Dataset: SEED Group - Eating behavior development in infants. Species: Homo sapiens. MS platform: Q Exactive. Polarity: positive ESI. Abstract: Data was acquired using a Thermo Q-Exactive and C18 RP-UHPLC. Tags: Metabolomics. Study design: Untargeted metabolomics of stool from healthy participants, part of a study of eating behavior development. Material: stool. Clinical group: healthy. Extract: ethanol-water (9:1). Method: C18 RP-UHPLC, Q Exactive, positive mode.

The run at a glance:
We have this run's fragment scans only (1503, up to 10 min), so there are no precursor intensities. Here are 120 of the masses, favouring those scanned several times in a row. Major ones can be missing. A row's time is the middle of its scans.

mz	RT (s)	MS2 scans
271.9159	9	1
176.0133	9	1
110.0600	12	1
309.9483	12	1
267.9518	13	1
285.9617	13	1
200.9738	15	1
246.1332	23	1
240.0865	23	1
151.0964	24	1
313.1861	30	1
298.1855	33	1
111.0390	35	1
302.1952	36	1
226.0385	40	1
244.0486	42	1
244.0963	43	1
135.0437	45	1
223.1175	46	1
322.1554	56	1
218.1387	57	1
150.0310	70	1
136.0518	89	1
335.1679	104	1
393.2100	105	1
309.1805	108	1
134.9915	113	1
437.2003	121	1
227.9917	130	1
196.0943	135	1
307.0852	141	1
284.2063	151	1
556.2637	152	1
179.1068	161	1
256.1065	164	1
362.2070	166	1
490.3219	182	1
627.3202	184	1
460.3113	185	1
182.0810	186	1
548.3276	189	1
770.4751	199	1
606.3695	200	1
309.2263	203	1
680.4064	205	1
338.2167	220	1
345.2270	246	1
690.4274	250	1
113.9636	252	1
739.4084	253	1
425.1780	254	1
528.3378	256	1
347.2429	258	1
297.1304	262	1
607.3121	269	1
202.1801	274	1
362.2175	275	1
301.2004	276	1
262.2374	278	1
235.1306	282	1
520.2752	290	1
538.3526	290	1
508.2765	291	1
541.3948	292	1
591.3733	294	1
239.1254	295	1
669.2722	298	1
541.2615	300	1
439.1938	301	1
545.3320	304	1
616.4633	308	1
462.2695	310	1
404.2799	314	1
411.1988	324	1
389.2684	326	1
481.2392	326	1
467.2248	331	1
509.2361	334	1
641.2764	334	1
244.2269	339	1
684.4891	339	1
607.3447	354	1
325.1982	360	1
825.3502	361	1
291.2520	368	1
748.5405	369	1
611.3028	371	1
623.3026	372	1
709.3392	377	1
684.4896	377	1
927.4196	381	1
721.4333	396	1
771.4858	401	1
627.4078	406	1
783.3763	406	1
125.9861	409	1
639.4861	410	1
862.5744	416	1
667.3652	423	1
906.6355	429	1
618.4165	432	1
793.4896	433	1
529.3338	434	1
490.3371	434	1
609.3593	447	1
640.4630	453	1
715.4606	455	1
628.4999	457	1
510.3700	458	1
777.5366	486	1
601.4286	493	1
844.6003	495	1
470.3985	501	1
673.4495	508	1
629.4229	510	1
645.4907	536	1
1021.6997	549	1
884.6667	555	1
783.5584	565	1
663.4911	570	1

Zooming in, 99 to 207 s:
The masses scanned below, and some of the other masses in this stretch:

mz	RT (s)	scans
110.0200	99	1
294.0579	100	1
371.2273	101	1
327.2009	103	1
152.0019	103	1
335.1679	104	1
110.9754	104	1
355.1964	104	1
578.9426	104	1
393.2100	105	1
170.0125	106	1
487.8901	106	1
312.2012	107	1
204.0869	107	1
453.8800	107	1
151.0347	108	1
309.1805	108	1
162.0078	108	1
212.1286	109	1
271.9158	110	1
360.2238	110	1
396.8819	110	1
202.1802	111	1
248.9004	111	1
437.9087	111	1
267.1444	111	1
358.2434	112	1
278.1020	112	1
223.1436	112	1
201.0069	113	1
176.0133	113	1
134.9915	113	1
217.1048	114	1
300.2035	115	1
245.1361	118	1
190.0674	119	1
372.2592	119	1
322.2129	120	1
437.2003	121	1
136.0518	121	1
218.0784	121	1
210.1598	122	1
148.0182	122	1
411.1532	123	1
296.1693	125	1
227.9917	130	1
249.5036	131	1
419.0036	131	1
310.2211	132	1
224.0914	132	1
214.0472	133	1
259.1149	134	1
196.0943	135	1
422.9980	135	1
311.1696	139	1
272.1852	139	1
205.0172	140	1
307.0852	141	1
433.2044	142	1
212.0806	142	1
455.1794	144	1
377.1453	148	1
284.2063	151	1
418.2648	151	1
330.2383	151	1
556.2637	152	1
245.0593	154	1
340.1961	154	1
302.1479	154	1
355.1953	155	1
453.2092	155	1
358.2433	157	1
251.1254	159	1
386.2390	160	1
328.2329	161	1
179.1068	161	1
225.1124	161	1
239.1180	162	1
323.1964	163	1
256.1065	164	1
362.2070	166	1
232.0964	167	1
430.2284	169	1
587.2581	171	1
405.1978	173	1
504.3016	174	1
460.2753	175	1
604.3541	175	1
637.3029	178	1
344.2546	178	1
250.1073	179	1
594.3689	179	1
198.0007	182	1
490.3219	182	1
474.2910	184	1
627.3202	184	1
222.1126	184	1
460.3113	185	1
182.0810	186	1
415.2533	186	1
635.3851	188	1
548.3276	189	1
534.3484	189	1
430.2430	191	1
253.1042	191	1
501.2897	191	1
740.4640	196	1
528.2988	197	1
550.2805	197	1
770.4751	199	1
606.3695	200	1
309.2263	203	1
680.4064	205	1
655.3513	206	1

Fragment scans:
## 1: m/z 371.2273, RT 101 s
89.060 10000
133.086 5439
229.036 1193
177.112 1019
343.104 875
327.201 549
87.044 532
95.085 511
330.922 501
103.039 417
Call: [M+H]+ of C16H34O9, probably Octaethylene glycol, OCCOCCOCCOCCOCCOCCOCCOCCO. Class: Organooxygen compounds.
Chance of each structure for C16H34O9 [M+H]+: 0.88 Octaethylene glycol, OCCOCCOCCOCCOCCOCCOCCOCCO; 0.12 other
Annotated peaks: 87.044 C4H7O2+; 89.060 C4H9O2+; 95.085 C7H11+; 103.039 C4H7O3+; 177.112 C8H17O4+; 327.201 C14H31O8+ (loss of C2H4O)

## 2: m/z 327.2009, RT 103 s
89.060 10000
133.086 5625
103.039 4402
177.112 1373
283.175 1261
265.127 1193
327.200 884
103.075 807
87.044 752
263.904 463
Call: Ion formula C14H31O8+; adduct and structure open. Class: Organooxygen compounds.
Annotated peaks: 87.044 C4H7O2+; 89.060 C4H9O2+; 103.039 C4H7O3+; 103.075 C5H11O2+; 177.112 C8H17O4+; 265.127 C11H21O7+; 283.175 C12H27O7+ (loss of C2H4O); 327.200 precursor

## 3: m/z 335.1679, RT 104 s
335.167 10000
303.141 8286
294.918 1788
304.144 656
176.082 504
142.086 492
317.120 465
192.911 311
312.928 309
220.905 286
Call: Best ion formula, uncertain: C13H28NaO8+. Another ion of the same compound would help confirm this.
Annotated peaks: 303.141 C12H24NaO7+ (loss of CH4O); 335.167 precursor

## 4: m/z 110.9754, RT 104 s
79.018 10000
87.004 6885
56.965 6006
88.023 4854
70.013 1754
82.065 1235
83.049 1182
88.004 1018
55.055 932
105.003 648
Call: No confident match or formula.

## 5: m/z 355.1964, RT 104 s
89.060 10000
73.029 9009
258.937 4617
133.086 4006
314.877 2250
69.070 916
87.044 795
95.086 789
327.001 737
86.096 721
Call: Likely formula C15H30O9 ([M+H]+, ion C15H31O9+).
Chance of each structure for C15H30O9 [M+H]+: 0.20 O=COCCOCCOCCOCCOCCOCCOCCO (in silico); 0.80 other
Annotated peaks: 69.070 C5H9+; 73.029 C3H5O2+; 87.044 C4H7O2+; 89.060 C4H9O2+; 95.086 C7H11+

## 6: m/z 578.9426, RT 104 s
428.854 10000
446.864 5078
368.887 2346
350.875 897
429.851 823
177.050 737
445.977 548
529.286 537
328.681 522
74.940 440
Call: Reads as inorganic or metal-containing ion.

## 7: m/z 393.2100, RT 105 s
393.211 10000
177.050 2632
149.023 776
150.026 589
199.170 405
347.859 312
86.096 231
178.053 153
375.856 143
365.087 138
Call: Elutes with scan 1, and together they fit one molecule, C16H34O9, as [M+H]+ there and [M+Na]+ here. That would make the ion C16H34NaO9+.

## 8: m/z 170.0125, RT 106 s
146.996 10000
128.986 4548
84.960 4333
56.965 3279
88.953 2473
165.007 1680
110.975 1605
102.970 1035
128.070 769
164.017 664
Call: Likely calcium adduct ion: CaC5H8NO3+.

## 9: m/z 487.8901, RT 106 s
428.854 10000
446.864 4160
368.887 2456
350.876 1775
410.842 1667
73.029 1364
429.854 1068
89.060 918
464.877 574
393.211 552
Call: Reads as inorganic or metal-containing ion.

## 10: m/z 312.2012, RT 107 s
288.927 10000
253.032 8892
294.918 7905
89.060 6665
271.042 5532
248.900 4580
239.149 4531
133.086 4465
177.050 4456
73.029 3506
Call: Ion formula C13H30NO7+; adduct and structure open. A better scan would help confirm this. Much of the strong signal is not assigned to this ion.

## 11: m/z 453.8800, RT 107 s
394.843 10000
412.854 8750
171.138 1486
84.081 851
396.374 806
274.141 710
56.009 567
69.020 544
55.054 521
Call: Reads as inorganic or metal-containing ion.

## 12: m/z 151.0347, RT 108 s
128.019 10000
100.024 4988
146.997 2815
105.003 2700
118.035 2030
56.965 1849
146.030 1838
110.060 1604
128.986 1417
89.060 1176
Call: Likely magnesium adduct ion: MgC5H7N2O2+. A better scan would help confirm this.

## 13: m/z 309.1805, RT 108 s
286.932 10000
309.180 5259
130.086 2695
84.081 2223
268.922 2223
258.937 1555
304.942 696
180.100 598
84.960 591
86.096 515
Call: Best ion formula, uncertain: C16H25N2O4+. A better scan would help confirm this. Much of the strong signal is not assigned to this ion.

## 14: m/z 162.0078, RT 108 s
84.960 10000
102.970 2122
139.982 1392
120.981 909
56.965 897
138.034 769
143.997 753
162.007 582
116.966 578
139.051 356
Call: Reads as metal adduct ion.

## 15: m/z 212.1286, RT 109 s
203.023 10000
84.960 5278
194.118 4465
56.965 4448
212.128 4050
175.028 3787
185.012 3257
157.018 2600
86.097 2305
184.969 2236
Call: Likely formula C11H17NO3 ([M+H]+, ion C11H18NO3+). Much of the strong signal is not assigned to this ion.

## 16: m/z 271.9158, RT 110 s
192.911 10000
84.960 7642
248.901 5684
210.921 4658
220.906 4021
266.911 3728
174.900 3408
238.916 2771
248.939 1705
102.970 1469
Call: Reads as inorganic or metal-containing ion.

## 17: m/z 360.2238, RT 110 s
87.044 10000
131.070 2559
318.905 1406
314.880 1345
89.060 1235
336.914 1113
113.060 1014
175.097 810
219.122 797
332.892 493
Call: Small ions: 131.070 C6H11O3+, 113.060 C6H9O2+, 89.060 C4H9O2+, 87.044 C4H7O2+.

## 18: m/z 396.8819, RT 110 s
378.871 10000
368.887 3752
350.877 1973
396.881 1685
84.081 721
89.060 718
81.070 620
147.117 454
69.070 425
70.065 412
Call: Reads as inorganic or metal-containing ion.

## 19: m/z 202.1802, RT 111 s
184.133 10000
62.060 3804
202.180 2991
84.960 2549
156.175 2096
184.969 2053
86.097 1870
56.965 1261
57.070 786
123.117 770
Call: Likely formula C11H23NO2 ([M+H]+, ion C11H24NO2+). Much of the strong signal is not assigned to this ion.

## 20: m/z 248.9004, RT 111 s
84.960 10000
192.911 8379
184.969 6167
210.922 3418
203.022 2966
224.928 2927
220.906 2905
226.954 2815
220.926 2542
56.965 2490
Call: Reads as inorganic or metal-containing ion.

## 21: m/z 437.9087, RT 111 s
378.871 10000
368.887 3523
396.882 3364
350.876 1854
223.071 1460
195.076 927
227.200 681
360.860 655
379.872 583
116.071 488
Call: Reads as inorganic or metal-containing ion.

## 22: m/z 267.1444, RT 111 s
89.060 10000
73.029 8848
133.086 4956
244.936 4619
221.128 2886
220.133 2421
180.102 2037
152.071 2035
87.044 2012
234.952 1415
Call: Small ions: 152.071 C8H10NO2+, 89.060 C4H9O2+, 87.044 C4H7O2+, 73.029 C3H5O2+. Possible markers: 89.060 (polyethylene glycol unit). Candidate ion formulas, none certain: C11H23O7+, score 0.13.

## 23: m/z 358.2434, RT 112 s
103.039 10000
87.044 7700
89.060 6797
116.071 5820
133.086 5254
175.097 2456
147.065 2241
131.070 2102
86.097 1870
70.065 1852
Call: Best ion formula, uncertain: C15H36NO8+. Another ion of the same compound would help confirm this.
Annotated peaks: 70.065 C4H8N+; 86.097 C5H12N+; 87.044 C4H7O2+; 89.060 C4H9O2+; 103.039 C4H7O3+; 116.071 C5H10NO2+; 131.070 C6H11O3+; 147.065 C6H11O4+; 175.097 C8H15O4+

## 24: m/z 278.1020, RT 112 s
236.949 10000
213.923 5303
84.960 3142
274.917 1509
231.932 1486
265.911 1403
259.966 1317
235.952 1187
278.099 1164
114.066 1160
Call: Small ions: 114.066 C4H8N3O+.

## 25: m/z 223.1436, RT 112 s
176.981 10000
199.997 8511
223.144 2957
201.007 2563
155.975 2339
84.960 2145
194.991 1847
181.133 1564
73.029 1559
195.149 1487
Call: Best ion formula, uncertain: C12H19N2O2+. A better scan would help confirm this. Much of the strong signal is not assigned to this ion.

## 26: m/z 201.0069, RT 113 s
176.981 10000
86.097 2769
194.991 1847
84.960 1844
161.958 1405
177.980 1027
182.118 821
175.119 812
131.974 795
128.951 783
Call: Reads as inorganic or metal-containing ion.

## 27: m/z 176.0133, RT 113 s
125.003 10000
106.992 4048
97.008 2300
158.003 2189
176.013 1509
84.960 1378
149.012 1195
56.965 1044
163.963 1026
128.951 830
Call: Likely calcium adduct ion: CaC6H6N3O+.

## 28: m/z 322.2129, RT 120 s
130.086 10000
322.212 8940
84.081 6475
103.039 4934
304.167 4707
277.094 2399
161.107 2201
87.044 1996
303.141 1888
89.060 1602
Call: Small ions: 161.107 C10H13N2+, 130.086 C6H12NO2+, 103.039 C4H7O3+, 89.060 C4H9O2+, 87.044 C4H7O2+, 84.081 C5H10N+. Possible markers: 89.060 (polyethylene glycol unit), 84.081 (lysine or pipecolate immonium).

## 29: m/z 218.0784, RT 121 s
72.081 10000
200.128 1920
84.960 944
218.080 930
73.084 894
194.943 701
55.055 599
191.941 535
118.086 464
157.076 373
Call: Ion formula C10H13NNaO3+; adduct and structure open. Another ion of the same compound would help confirm this.
Annotated peaks: 55.055 C4H7+; 72.081 C4H10N+; 218.080 precursor

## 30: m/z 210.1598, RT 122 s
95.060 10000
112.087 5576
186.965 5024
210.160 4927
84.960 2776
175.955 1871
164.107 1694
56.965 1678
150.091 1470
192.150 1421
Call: Likely formula C11H19N3O ([M+H]+, ion C11H20N3O+).
Chance of each structure for C11H19N3O [M+H]+: 0.12 N-[2-(1H-imidazol-5-yl)ethyl]hexanamide, CCCCCC(=O)NCCc1cnc[nH]1; 0.05 histamine-C6:0, CCCCCC(=O)NCCc1ncc[nH]1; 0.03 N-[2-(1H-imidazol-5-yl)ethyl]-4-methylpentanamide, CC(C)CCC(=O)NCCc1cnc[nH]1 (in silico); 0.80 other
Annotated peaks: 95.060 C5H7N2+; 112.087 C5H10N3+ (loss of C6H10O); 150.091 C9H12NO+ (loss of C2H8N2); 164.107 C10H14NO+ (loss of CH6N2); 192.150 C11H18N3+ (loss of H2O); 210.160 precursor

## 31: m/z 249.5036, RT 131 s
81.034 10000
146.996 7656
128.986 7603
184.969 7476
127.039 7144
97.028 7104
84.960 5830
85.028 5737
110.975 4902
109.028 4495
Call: Unassigned.

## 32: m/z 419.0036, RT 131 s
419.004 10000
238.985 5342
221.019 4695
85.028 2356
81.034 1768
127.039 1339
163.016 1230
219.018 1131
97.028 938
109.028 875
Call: Formula C12H19Cl3O8, ion [M+Na]+. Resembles Sucralose (OCC1OC(OC2(CCl)OC(CCl)C(O)C2O)C(O)C(O)C1Cl) but not peak for peak; possibly an isomer. Belongs to Organic oxygen compounds / Organooxygen compounds.
Annotated peaks: 81.034 C5H5O+; 85.028 C4H5O2+; 97.028 C5H5O2+; 127.039 C6H7O3+; 221.019 C6H11ClNaO5+; 238.985 C6H10Cl2NaO4+; 419.004 precursor

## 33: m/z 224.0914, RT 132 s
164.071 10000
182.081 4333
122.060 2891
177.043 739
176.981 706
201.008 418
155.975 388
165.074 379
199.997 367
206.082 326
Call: Likely formula C11H13NO4 ([M+H]+, ion C11H14NO4+). Class: Phenylpropanoic acids.
Chance of each structure for C11H13NO4 [M+H]+: 0.26 3-(3-acetamido-4-hydroxyphenyl)propanoic acid, CC(=O)Nc1cc(CCC(=O)O)ccc1O; 0.74 other
Annotated peaks: 122.060 C7H8NO+; 164.071 C9H10NO2+ (loss of C2H4O2); 182.081 C9H12NO3+ (loss of C2H2O)

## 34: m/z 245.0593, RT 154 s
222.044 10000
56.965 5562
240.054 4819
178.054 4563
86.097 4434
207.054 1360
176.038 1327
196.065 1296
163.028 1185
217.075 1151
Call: Likely calcium adduct ion: CaC11H13N2O2+.

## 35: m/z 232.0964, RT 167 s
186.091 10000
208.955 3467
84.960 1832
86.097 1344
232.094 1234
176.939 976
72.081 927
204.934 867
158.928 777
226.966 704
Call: Ion formula C13H14NO3+; adduct and structure open. A better scan would help confirm this.
Chance of each structure for C13H13NO3 [M+H]+: 0.12 O=C(O)C(Cc1ccccc1)N1CC=CC1=O (in silico); 0.09 2-(furan-2-ylamino)-3-phenylpropanoic acid, O=C(O)C(Cc1ccccc1)Nc1ccco1; 0.79 other
Annotated peaks: 186.091 C12H12NO+ (loss of CH2O2); 232.094 precursor

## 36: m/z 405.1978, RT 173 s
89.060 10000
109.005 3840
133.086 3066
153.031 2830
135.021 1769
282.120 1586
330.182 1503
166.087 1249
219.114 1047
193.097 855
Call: Small ions: 166.087 C9H12NO2+, 89.060 C4H9O2+. Possible markers: 89.060 (polyethylene glycol unit).

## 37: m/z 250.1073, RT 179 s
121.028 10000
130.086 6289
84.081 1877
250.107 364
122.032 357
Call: Likely formula C13H15NO4 ([M+H]+, ion C13H16NO4+).
Chance of each structure for C13H15NO4 [M+H]+: 0.12 1-(4-hydroxybenzoyl)piperidine-2-carboxylic acid, O=C(O)C1CCCCN1C(=O)c1ccc(O)cc1; 0.05 1-(4-hydroxybenzoyl)-2-methylpyrrolidine-2-carboxylic acid, CC1(C(=O)O)CCCN1C(=O)c1ccc(O)cc1; 0.83 other
Annotated peaks: 84.081 C5H10N+; 121.028 C7H5O2+; 130.086 C6H12NO2+; 250.107 precursor

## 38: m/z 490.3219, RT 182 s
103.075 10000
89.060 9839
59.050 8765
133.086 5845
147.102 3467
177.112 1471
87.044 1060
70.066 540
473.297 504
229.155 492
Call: Ion formula C21H48NO11+; adduct and structure open. Class: Organooxygen compounds.
Annotated peaks: 59.050 C3H7O+; 87.044 C4H7O2+; 89.060 C4H9O2+; 103.075 C5H11O2+; 147.102 C7H15O3+; 177.112 C8H17O4+; 473.297 C21H45O11+ (loss of NH3)

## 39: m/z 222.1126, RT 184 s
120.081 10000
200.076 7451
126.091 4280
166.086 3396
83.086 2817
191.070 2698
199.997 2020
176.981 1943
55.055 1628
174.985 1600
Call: Tentatively 3-phenyl-2-(propanoylamino)propanoic acid, CCC(=O)NC(Cc1ccccc1)C(=O)O or a related isomer (C12H15NO3, [M+H]+).
Chance of each structure for C12H15NO3 [M+H]+: 0.19 3-phenyl-2-(propanoylamino)propanoic acid, CCC(=O)NC(Cc1ccccc1)C(=O)O; 0.81 other
Annotated peaks: 55.055 C4H7+; 83.086 C6H11+; 120.081 C8H10N+; 126.091 C7H12NO+ (loss of C5H4O2); 166.086 C9H12NO2+ (loss of C3H4O); 191.070 C11H11O3+ (loss of CH5N)

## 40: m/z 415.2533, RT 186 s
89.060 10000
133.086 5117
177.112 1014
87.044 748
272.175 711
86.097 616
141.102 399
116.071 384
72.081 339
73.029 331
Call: Ion formula C18H39O10+; adduct and structure open. Class: Organooxygen compounds. May be an in-source fragment.
Annotated peaks: 87.044 C4H7O2+; 89.060 C4H9O2+; 177.112 C8H17O4+

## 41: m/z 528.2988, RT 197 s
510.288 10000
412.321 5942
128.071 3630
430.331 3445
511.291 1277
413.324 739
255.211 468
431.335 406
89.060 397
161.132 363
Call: Likely formula C27H45NO7S ([M+H]+, ion C27H46NO7S+). Class: Steroids and steroid derivatives.
Annotated peaks: 128.071 C6H10NO2+; 255.211 C19H27+; 430.331 C27H44NO3+ (loss of H2O4S); 510.288 C27H44NO6S+ (loss of H2O)

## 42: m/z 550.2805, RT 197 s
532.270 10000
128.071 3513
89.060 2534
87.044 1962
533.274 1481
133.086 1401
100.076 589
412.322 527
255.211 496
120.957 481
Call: Appears at about the same time as scan 41, and the two masses fit one molecule, C27H45NO7S, as [M+H]+ there and [M+Na]+ here. That would make the ion C27H45NNaO7S+.
Annotated peaks: 87.044 C4H7O2+; 100.076 C5H10NO+; 128.071 C6H10NO2+; 255.211 C19H27+; 532.270 C27H43NNaO6S+ (loss of H2O)

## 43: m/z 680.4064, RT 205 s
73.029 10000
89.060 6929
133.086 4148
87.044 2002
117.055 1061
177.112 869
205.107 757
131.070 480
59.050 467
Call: Likely formula C29H58O16 ([M+NH4]+, ion C29H62NO16+). Class: Carboxylic acids and derivatives.
Chance of each structure for C29H58O16 [M+NH4]+: 0.18 O=COCCOCCOCCOCCOCCOCCOCCOCCOCCOCCOCCOCCOCCOCCO (in silico); 0.07 O=C(O)CCOCCOCCOCCOCCOCCOCCOCCOCCOCCOCCOCCOCCOCCO; 0.04 COC(=O)COCCOCCOCCOCCOCCOCCOCCOCCOCCOCCOCCOCCOCCO; 0.71 other
Annotated peaks: 59.050 C3H7O+; 73.029 C3H5O2+; 87.044 C4H7O2+; 89.060 C4H9O2+; 117.055 C5H9O3+; 131.070 C6H11O3+; 177.112 C8H17O4+; 205.107 C9H17O5+

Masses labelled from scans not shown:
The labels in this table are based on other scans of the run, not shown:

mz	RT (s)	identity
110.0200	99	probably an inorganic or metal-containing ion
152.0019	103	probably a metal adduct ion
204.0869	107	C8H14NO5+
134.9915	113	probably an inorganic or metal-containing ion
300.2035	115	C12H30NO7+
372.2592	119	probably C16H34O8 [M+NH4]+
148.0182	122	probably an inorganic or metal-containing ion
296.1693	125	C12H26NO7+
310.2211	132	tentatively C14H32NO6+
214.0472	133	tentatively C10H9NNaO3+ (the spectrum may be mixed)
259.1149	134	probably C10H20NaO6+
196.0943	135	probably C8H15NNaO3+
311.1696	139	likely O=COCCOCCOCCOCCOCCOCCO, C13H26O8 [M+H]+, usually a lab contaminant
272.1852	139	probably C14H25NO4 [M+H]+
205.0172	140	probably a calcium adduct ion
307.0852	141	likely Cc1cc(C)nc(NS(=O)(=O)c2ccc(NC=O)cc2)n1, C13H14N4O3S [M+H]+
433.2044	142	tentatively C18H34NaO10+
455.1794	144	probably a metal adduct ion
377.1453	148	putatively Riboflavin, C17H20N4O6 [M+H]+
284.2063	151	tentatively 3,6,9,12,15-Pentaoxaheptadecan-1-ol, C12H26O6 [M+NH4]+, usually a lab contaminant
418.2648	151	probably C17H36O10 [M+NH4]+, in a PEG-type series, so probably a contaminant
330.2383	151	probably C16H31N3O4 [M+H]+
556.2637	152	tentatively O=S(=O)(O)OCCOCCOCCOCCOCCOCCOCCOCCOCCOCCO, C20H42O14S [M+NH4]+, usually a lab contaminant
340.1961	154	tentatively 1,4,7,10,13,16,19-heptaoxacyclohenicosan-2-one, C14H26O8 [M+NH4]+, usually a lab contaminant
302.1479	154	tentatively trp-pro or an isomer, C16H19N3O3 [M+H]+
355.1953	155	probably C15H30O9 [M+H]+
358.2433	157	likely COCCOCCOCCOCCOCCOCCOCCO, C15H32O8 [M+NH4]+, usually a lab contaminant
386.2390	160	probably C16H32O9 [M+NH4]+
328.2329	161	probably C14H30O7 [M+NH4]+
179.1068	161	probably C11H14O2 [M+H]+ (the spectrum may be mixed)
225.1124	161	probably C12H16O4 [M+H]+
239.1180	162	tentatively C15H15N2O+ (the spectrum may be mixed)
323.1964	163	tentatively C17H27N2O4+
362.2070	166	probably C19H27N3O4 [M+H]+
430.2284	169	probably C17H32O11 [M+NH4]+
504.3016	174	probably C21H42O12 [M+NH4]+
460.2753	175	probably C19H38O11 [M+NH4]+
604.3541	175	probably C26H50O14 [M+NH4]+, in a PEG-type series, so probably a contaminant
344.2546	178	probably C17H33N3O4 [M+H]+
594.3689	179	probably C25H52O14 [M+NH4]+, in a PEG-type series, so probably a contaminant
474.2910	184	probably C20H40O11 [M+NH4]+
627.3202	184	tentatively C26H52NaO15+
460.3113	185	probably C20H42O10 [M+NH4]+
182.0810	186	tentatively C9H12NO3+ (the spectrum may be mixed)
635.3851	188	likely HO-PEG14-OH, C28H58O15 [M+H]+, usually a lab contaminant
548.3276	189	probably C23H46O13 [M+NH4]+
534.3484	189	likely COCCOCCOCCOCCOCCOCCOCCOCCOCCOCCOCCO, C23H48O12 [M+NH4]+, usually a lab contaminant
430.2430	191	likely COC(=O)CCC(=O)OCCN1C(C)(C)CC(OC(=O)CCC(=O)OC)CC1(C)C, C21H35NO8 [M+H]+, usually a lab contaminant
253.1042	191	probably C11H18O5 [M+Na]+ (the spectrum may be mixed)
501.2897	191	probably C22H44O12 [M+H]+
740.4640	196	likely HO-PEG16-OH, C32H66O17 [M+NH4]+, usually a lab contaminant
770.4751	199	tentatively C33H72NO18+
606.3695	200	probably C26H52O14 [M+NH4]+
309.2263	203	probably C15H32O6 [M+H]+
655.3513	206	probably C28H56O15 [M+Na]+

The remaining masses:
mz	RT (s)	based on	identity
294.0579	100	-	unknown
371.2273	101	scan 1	likely Octaethylene glycol, C16H34O9 [M+H]+, usually a lab contaminant
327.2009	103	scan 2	C14H31O8+
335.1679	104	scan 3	tentatively C13H28NaO8+
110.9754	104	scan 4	unknown
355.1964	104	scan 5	probably C15H30O9 [M+H]+
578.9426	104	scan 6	probably an inorganic or metal-containing ion
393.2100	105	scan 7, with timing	probably [M+Na]+ of the molecule that gives 371.2273 (likely Octaethylene glycol), usually a lab contaminant
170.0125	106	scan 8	probably a calcium adduct ion
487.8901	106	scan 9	probably an inorganic or metal-containing ion
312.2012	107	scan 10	probably C13H30NO7+ (the spectrum may be mixed)
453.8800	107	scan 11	probably an inorganic or metal-containing ion
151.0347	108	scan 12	probably a magnesium adduct ion
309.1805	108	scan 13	tentatively C16H25N2O4+ (the spectrum may be mixed)
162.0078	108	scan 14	probably a metal adduct ion
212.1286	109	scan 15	probably C11H17NO3 [M+H]+ (the spectrum may be mixed)
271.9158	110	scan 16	probably an inorganic or metal-containing ion
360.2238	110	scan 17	unknown
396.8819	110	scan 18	probably an inorganic or metal-containing ion
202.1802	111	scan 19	probably C11H23NO2 [M+H]+ (the spectrum may be mixed)
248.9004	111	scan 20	probably an inorganic or metal-containing ion
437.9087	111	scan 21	probably an inorganic or metal-containing ion
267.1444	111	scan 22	unknown
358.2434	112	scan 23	tentatively C15H36NO8+
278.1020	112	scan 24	unknown
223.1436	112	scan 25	tentatively C12H19N2O2+ (the spectrum may be mixed)
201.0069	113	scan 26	probably an inorganic or metal-containing ion
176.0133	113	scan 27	probably a calcium adduct ion
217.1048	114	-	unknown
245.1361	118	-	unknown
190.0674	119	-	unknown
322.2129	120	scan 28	unknown
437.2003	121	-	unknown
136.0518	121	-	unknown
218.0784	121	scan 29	probably C10H13NNaO3+
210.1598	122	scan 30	probably C11H19N3O [M+H]+
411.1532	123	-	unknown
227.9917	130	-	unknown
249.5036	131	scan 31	unknown
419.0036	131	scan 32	tentatively Sucralose or an isomer, C12H19Cl3O8 [M+Na]+
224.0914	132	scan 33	probably C11H13NO4 [M+H]+
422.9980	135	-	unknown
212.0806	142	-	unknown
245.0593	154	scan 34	probably a calcium adduct ion
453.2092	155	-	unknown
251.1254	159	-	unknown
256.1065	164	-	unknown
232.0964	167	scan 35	probably C13H14NO3+
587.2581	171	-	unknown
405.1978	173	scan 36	unknown
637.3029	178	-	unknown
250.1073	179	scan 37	probably C13H15NO4 [M+H]+
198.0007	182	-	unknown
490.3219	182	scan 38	C21H48NO11+
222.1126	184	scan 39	tentatively 3-phenyl-2-(propanoylamino)propanoic acid or an isomer, C12H15NO3 [M+H]+
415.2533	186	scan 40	C18H39O10+
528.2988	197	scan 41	probably C27H45NO7S [M+H]+
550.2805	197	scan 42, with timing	probably [M+Na]+ of the molecule that gives 528.2988 (C27H45NO7S)
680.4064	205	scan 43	probably C29H58O16 [M+NH4]+

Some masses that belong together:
- At 101 s, 2 masses probably come from one molecule, likely Octaethylene glycol (C16H34O9), usually a lab contaminant: 371.2273 [M+H]+ and 393.2100 [M+Na]+.
- At 197 s, 2 masses probably come from one molecule, C27H45NO7S: 528.2988 [M+H]+ and 550.2805 [M+Na]+.